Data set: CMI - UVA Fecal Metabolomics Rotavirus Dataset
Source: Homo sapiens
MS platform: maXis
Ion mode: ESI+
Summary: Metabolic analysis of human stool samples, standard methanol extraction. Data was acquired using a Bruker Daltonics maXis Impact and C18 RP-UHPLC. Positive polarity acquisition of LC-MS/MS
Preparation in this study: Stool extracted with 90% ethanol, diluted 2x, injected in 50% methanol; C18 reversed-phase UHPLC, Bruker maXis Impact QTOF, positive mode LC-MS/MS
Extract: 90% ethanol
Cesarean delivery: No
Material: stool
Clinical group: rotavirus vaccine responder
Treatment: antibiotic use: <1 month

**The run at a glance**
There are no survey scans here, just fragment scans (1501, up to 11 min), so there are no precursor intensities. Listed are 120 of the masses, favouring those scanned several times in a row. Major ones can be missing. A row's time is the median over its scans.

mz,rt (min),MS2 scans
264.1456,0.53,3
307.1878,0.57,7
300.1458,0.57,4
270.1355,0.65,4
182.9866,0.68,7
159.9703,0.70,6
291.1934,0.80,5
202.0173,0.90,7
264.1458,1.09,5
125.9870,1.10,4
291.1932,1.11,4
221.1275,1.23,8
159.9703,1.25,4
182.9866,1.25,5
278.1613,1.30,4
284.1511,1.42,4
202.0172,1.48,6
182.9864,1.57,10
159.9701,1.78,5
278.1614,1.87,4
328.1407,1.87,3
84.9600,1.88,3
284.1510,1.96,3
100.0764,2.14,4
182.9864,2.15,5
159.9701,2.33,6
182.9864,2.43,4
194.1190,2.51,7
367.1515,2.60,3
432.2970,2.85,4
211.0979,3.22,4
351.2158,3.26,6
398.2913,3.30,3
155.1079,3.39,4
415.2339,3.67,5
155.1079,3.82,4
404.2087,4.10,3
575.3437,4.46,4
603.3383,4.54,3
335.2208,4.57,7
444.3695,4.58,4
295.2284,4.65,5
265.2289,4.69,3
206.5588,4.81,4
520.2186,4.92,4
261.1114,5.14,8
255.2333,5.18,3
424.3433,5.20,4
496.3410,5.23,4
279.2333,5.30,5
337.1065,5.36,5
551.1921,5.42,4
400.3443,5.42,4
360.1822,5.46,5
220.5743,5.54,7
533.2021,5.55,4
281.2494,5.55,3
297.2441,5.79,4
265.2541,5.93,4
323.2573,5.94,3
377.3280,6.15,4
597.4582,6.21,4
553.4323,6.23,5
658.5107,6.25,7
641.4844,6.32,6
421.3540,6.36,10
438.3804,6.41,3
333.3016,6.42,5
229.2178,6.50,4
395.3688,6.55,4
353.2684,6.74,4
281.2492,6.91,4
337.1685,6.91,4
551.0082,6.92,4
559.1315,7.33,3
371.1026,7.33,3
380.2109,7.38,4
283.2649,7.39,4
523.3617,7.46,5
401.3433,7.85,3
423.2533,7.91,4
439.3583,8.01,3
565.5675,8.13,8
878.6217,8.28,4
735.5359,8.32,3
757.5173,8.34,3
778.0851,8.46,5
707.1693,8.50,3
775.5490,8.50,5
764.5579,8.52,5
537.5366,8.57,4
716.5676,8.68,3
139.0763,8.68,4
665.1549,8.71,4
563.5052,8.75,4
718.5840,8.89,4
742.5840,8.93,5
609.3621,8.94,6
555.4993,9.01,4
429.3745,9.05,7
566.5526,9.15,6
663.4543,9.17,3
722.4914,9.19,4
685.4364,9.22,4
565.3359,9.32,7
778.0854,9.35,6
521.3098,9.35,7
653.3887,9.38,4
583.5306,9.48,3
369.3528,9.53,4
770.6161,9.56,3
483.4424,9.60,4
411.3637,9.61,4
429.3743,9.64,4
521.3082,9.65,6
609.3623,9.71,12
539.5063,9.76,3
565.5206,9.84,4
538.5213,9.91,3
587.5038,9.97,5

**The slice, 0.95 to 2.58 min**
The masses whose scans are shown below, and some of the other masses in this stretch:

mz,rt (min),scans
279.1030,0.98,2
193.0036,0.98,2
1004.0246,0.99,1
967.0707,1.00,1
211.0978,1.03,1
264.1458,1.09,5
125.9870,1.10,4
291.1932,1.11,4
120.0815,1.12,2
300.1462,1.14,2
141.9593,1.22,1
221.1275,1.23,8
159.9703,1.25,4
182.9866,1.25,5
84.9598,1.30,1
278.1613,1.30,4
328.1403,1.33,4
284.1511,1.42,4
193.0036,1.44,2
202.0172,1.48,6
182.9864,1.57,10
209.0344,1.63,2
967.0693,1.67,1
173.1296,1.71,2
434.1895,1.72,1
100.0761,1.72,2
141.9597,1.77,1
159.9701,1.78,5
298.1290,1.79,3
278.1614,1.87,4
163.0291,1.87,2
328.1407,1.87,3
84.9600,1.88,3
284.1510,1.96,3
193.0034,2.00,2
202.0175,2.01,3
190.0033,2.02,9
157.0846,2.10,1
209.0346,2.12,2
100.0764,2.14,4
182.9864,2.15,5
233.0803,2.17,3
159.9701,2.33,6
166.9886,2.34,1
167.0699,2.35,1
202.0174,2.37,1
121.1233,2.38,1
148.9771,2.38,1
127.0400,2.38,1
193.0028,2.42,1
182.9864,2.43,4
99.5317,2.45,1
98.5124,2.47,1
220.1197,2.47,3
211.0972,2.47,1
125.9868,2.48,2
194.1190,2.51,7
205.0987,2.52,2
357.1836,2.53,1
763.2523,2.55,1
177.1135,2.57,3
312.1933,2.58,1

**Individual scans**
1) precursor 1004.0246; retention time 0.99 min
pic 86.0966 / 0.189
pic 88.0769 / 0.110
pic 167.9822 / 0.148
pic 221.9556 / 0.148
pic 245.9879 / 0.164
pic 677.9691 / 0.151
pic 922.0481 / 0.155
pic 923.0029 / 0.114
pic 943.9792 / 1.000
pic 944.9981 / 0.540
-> Low-mass fragments fit 88.0769 C4H10NO+, 86.0966 C5H12N+. No formula scored well. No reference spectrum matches.

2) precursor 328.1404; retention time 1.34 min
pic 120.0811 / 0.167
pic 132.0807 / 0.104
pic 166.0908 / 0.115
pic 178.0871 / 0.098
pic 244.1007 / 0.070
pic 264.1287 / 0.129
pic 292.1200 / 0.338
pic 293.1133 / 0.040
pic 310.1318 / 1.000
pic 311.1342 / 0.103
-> Likely formula C15H21NO7 ([M+H]+, ion C15H22NO7+). (p = 0.95). Class: Carboxylic acids and derivatives.
Assigned peaks:
120.0811: C8H10N+
132.0807: C9H10N+
178.0871: C10H12NO2+
292.1200: C15H18NO5+ (2 H2O lost)
310.1318: C15H20NO6+ (H2O lost)

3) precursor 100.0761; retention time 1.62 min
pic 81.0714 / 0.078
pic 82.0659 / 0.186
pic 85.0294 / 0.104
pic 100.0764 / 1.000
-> Ion formula C5H10NO+; adduct and structure open. (p = 0.98).
Assigned peaks:
82.0659: C5H8N+ (H2O lost)
100.0764: C5H10NO+ (precursor)

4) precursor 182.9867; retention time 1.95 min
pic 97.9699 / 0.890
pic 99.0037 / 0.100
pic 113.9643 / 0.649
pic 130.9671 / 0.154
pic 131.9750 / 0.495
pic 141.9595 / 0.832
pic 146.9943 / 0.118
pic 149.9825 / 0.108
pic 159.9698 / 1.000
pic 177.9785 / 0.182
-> Reads as inorganic or metal-containing ion. (p = 0.80)

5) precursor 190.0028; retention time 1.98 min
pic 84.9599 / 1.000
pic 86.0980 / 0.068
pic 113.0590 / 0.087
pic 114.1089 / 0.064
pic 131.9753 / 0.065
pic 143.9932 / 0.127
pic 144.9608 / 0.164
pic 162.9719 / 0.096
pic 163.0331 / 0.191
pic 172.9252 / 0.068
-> Reads as inorganic or metal-containing ion. (p = 0.65)

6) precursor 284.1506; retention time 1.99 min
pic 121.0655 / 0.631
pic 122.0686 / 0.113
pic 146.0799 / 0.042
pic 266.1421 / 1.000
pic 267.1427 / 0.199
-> Ion formula C14H22NO5+; adduct and structure open. This scan alone may not settle the call.

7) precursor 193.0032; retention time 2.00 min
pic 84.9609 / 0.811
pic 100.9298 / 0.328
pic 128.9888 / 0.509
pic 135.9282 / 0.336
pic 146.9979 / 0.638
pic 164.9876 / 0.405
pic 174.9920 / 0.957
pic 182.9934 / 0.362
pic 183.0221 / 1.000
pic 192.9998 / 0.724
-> Precursor loses H2O to 174.9920, CH2O2 to 146.9979. No formula scored well. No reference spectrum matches.

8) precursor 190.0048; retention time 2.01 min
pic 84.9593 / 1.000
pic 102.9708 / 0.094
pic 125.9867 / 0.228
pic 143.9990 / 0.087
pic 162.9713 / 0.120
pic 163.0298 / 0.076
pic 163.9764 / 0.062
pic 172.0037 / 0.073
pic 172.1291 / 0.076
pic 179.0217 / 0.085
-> Reads as inorganic or metal-containing ion. (p = 0.65)

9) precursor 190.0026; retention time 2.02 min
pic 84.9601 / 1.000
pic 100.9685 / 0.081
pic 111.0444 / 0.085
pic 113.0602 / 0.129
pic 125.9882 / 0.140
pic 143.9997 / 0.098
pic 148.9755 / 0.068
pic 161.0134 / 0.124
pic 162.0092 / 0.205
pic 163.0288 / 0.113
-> Precursor loses CO to 162.0092. No formula scored well. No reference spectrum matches.

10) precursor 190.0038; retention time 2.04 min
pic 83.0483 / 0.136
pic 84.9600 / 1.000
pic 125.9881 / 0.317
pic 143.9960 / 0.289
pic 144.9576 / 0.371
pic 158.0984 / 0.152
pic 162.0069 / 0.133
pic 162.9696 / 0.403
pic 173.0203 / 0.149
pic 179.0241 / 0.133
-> Precursor loses CH2O2 + H2O to 125.9881. No formula scored well. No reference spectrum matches.

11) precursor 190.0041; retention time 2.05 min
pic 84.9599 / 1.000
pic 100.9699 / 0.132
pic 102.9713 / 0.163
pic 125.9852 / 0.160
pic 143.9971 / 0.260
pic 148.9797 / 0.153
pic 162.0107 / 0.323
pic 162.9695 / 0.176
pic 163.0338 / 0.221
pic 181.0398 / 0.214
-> Precursor loses CO to 162.0107. No formula scored well. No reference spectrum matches.

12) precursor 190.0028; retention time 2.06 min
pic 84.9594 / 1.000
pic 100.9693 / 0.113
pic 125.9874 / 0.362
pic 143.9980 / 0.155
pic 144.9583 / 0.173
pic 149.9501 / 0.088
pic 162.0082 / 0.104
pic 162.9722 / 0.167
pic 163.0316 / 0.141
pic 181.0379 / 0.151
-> Reads as inorganic or metal-containing ion. (p = 0.65)

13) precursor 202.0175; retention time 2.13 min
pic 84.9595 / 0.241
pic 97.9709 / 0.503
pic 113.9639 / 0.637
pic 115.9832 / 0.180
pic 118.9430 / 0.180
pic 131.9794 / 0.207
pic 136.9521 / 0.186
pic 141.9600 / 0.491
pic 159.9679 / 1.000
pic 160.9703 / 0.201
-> Reads as inorganic or metal-containing ion. (p = 0.65)

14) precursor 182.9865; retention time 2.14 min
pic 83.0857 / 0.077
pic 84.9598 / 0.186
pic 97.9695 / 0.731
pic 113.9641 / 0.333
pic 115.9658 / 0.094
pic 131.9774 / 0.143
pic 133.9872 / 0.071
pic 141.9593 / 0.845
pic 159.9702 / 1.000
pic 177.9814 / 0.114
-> Reads as inorganic or metal-containing ion. (p = 0.80)

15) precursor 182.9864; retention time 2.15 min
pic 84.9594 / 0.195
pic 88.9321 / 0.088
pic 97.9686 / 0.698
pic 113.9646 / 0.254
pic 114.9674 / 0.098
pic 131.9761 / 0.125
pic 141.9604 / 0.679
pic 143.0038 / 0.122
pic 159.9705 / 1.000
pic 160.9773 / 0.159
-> Reads as inorganic or metal-containing ion. (p = 0.80)

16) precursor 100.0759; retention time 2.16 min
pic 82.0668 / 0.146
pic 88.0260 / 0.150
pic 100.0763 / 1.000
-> Ion formula C5H10NO+; adduct and structure open. This scan alone may not settle the call.

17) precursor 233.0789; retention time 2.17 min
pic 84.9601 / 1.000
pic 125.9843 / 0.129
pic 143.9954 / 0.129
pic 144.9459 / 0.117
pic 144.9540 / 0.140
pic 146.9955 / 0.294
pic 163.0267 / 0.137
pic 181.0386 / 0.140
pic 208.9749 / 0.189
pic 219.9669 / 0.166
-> Tentative composition C11H14NaO4+. This scan alone may not settle the call. Some main peaks are unassigned, so the spectrum may be mixed.

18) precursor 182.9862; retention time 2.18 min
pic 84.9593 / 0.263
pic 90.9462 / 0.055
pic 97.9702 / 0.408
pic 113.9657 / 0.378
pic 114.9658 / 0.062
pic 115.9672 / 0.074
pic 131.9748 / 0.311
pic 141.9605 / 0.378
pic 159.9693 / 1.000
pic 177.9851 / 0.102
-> Reads as inorganic or metal-containing ion. (p = 0.80)

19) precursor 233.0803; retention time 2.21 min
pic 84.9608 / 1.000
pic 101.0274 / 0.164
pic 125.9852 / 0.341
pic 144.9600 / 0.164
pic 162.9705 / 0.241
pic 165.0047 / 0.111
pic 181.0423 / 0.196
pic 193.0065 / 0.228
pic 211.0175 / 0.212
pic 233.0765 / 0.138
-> Tentative composition C11H14NaO4+. This ion alone may not settle the call. Some main peaks are unassigned, so the spectrum may be mixed.

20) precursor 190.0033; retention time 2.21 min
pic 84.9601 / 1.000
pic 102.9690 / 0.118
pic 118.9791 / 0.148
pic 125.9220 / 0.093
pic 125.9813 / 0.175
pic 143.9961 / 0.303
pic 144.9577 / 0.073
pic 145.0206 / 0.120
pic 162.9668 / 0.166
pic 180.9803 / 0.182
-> Reads as inorganic or metal-containing ion. This scan alone may not settle the call. (p = 0.77)

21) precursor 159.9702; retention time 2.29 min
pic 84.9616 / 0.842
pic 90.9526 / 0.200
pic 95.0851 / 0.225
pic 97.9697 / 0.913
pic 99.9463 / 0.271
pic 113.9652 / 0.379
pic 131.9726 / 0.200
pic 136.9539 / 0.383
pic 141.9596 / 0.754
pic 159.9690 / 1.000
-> Precursor loses H2O to 141.9596, CH2O2 to 113.9652. No formula scored well. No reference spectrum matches.

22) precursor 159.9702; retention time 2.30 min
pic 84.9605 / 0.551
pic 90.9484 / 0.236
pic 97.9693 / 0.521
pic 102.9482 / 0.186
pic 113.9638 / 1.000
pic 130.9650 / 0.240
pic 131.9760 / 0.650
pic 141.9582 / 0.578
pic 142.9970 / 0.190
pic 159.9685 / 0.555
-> Precursor loses CO to 131.9760, CH2O2 to 113.9638. No formula scored well. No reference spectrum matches.

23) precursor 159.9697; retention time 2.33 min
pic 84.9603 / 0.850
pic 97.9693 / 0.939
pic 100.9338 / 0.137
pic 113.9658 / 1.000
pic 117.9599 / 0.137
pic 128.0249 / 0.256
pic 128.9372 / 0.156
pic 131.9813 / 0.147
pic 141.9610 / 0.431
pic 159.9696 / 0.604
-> Reads as inorganic or metal-containing ion. (p = 0.65)

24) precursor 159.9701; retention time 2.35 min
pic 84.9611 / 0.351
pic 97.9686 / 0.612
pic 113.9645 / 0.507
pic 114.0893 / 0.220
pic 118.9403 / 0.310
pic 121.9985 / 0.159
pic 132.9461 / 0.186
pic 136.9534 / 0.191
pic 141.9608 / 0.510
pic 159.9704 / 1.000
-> Tentative composition C4H2NO4S+. This scan alone may not settle the call.

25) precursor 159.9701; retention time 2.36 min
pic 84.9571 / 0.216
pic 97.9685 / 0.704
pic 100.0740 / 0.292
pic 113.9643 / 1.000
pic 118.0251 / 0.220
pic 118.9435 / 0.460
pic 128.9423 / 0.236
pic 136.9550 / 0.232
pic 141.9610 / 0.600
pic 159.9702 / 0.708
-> Tentative composition C4H2NO4S+.

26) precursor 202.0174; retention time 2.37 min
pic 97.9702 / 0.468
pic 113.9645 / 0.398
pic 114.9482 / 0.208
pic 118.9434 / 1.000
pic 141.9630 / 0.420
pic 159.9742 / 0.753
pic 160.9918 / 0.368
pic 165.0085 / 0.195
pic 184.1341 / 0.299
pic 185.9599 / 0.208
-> Reads as inorganic or metal-containing ion. (p = 0.65)

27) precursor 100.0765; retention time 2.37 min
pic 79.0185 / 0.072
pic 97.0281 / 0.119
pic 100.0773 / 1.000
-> Ion formula C5H10NO+; adduct and structure open. This scan alone may not settle the call.

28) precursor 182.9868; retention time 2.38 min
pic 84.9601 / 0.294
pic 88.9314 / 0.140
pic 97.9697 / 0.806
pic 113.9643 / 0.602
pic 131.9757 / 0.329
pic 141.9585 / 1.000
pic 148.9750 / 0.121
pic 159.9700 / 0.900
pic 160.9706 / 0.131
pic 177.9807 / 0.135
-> Reads as inorganic or metal-containing ion. (p = 0.65)

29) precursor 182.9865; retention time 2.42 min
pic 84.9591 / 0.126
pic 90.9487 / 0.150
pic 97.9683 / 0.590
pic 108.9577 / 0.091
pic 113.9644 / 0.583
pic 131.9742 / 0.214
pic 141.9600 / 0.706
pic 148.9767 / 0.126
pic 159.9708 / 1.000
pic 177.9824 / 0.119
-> Reads as inorganic or metal-containing ion. (p = 0.80)

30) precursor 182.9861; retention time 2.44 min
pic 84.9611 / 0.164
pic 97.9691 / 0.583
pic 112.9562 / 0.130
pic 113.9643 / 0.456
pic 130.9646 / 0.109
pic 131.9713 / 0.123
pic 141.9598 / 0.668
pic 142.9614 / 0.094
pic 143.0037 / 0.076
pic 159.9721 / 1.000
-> Reads as inorganic or metal-containing ion. (p = 0.80)

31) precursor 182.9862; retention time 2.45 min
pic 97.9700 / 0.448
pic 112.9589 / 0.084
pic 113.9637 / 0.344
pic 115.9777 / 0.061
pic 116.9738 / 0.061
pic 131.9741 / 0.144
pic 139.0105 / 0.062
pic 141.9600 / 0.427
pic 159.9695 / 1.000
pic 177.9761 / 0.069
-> Reads as inorganic or metal-containing ion. (p = 0.80)

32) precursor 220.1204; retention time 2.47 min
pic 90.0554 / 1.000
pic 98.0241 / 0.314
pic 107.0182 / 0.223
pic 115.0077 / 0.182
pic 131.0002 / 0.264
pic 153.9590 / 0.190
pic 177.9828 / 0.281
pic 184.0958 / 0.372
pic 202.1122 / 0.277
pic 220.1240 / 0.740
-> No formula scored well. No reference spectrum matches.

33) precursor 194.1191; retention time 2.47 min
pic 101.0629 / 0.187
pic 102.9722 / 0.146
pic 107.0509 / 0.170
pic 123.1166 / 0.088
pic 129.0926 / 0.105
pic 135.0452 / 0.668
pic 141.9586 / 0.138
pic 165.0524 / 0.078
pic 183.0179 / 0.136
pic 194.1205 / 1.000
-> Precursor loses C3H9N to 135.0452. No formula scored well. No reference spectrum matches.

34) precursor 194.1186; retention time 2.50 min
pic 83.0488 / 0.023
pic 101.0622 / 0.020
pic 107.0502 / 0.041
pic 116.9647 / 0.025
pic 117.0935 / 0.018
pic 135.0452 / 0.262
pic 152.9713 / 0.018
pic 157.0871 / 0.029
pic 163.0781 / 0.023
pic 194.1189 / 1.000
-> Ion formula C11H16NO2+; adduct and structure open. (p = 0.94).
Assigned peaks:
83.0488: C5H7O+
107.0502: C7H7O+ (C4H9NO lost)
135.0452: C8H7O2+ (C3H9N lost)
194.1189: C11H16NO2+ (precursor)

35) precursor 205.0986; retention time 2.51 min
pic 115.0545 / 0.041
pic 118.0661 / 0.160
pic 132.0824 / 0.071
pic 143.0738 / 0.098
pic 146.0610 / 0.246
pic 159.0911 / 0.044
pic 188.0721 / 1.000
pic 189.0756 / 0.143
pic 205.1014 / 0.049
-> Level 3: C11H12N2O2 | [M+H]+ | Tryptophan or isomer | O=C(O)C(N)Cc1c[nH]c2ccccc12 Alternative with the same formula: O=C(O)CNCc1c[nH]c2ccccc12. (Indoles and derivatives).
Assigned peaks:
115.0545: C9H7+ (C2H6N2O2 lost)
118.0661: C8H8N+ (C3H5NO2 lost)
132.0824: C9H10N+ (C2H3NO2 lost)
146.0610: C9H8NO+ (C2H5NO lost)
188.0721: C11H10NO2+ (NH3 lost)

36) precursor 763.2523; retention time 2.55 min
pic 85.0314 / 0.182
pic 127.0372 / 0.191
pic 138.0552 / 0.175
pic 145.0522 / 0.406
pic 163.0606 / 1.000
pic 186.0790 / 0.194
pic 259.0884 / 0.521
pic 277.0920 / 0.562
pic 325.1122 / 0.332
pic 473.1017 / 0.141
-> No formula scored well. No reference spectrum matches.

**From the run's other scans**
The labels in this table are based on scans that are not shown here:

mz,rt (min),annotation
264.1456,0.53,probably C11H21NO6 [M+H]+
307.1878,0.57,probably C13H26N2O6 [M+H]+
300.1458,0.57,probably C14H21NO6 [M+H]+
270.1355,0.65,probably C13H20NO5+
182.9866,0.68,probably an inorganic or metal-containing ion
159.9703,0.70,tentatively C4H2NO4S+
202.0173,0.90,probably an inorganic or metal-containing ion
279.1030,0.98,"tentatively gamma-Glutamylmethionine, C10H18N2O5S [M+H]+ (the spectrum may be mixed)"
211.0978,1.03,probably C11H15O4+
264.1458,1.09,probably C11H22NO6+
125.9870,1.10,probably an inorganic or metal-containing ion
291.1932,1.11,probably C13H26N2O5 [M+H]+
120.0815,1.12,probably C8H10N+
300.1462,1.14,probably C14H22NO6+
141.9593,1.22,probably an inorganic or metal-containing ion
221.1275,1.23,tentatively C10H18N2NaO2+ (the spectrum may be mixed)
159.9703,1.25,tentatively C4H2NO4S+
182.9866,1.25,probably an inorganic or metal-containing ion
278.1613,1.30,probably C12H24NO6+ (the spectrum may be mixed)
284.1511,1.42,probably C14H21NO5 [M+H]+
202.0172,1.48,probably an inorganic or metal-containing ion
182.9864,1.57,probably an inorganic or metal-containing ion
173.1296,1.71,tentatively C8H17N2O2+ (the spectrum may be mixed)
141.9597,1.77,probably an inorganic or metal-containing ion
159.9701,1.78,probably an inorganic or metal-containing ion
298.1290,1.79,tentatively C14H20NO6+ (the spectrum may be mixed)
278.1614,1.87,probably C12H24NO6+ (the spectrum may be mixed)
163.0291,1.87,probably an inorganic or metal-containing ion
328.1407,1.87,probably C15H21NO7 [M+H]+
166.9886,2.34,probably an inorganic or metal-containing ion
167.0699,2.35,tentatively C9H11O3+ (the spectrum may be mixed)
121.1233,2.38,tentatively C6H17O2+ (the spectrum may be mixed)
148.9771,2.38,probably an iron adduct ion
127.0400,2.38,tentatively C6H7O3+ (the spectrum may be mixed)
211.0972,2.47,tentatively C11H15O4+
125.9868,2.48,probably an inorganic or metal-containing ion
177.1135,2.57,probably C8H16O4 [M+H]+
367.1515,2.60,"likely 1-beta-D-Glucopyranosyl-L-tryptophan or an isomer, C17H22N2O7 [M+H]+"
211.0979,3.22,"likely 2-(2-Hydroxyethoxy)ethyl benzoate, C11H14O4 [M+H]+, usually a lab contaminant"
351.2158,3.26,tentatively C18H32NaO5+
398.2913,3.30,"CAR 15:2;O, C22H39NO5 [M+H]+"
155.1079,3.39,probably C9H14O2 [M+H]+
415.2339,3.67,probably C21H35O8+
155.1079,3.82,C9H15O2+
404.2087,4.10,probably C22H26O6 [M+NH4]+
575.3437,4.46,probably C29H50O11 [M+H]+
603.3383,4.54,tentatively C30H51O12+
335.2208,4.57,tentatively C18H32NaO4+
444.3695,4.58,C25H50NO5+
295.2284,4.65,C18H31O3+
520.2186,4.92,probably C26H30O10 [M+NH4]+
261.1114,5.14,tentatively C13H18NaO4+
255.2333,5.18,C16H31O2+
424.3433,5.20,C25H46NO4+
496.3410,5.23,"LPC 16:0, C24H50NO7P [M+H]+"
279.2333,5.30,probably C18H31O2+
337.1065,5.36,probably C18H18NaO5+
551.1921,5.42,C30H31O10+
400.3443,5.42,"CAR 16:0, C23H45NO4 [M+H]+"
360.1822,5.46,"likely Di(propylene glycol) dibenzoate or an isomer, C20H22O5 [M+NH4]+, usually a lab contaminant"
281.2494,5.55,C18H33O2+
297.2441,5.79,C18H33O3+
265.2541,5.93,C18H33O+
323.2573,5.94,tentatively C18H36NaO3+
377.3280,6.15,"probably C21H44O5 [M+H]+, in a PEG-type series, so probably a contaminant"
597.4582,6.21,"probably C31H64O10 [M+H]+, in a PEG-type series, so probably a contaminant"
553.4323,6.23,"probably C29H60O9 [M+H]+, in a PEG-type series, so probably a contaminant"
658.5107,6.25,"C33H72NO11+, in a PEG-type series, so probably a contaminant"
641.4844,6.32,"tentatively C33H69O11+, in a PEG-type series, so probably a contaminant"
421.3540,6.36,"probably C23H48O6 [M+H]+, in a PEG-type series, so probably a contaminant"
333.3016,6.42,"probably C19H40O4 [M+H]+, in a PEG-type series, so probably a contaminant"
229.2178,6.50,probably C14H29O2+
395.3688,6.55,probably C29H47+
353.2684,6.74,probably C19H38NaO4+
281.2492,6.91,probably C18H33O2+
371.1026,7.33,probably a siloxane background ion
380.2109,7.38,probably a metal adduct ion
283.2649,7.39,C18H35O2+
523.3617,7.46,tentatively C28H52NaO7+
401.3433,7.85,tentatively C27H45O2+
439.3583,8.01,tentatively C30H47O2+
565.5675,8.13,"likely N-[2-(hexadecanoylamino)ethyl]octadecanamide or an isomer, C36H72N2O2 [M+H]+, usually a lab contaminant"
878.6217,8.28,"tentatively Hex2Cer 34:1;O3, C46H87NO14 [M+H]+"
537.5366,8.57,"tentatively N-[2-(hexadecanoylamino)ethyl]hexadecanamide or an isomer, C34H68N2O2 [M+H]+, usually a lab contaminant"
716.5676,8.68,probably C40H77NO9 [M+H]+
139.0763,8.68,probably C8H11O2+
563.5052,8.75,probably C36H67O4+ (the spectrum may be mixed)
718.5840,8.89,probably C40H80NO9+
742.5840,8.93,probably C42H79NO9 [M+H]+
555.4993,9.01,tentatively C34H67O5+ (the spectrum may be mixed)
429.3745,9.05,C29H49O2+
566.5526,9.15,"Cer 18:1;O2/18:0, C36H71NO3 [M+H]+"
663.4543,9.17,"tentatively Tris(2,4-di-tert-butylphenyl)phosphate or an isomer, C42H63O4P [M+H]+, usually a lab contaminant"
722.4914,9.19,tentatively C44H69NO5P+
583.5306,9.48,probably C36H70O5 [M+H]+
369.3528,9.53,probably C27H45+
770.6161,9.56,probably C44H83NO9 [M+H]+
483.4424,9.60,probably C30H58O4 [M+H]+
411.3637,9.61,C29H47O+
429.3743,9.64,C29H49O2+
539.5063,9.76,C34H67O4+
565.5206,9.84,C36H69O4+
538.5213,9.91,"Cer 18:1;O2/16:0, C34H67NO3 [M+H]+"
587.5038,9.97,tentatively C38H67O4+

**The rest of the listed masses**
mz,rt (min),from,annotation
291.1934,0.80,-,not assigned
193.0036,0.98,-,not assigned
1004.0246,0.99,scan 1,not assigned
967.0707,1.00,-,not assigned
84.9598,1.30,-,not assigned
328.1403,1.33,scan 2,probably C15H21NO7 [M+H]+
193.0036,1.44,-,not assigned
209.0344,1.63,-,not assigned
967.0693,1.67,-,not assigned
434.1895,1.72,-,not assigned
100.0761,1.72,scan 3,C5H10NO+
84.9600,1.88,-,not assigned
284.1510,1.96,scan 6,probably C14H22NO5+
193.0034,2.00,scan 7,not assigned
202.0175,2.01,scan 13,probably an inorganic or metal-containing ion
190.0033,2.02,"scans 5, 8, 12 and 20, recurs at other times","probably an inorganic or metal-containing ion (perhaps background, or a peak's tail)"
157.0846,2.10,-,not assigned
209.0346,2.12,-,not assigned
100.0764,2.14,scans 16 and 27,probably C5H10NO+
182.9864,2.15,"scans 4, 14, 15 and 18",probably an inorganic or metal-containing ion
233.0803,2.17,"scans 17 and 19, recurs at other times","tentatively C11H14NaO4+ (the spectrum may be mixed) (perhaps background, or a peak's tail)"
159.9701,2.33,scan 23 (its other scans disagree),probably an inorganic or metal-containing ion
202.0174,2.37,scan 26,probably an inorganic or metal-containing ion
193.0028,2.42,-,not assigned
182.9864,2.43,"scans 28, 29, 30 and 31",probably an inorganic or metal-containing ion
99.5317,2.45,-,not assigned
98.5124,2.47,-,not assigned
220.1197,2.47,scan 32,not assigned
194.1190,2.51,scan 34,C11H16NO2+
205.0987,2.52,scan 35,"tentatively Tryptophan or an isomer, C11H12N2O2 [M+H]+"
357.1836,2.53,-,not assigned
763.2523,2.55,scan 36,not assigned
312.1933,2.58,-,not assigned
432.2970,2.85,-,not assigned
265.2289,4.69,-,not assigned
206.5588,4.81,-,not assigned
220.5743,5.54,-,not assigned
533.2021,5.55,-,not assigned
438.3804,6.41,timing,"probably [M+NH4]+ of the molecule that gives 421.3540 (C23H48O6), in a PEG-type series, so probably a contaminant"
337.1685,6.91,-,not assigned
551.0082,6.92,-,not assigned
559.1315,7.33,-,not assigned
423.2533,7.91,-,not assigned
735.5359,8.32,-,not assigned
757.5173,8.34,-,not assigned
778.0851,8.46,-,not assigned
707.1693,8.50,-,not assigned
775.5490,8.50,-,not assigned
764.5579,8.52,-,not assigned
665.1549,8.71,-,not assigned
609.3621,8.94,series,"probably a PEG-type polymer or detergent, one of a series with steps of C2H4O"
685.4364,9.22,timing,"probably [M+Na]+ of the molecule that gives 663.4543 (tentatively Tris(2,4-di-tert-butylphenyl)phosphate or an isomer), usually a lab contaminant"
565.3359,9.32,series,"probably a PEG-type polymer or detergent, one of a series with steps of C2H4O"
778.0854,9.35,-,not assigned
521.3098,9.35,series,"probably a PEG-type polymer or detergent, one of a series with steps of C2H4O"
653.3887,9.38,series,"probably a PEG-type polymer or detergent, one of a series with steps of C2H4O"
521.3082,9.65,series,"probably a PEG-type polymer or detergent, one of a series with steps of C2H4O"
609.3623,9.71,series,"probably a PEG-type polymer or detergent, one of a series with steps of C2H4O"

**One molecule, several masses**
- At 6.36 min, 2 masses probably come from one molecule, C23H48O6, in a PEG-type series, so probably a contaminant: 421.3540 [M+H]+ and 438.3804 [M+NH4]+.
- At 9.17 min, 2 masses probably come from one molecule, tentatively Tris(2,4-di-tert-butylphenyl)phosphate or an isomer (C42H63O4P), usually a lab contaminant: 663.4543 [M+H]+ and 685.4364 [M+Na]+.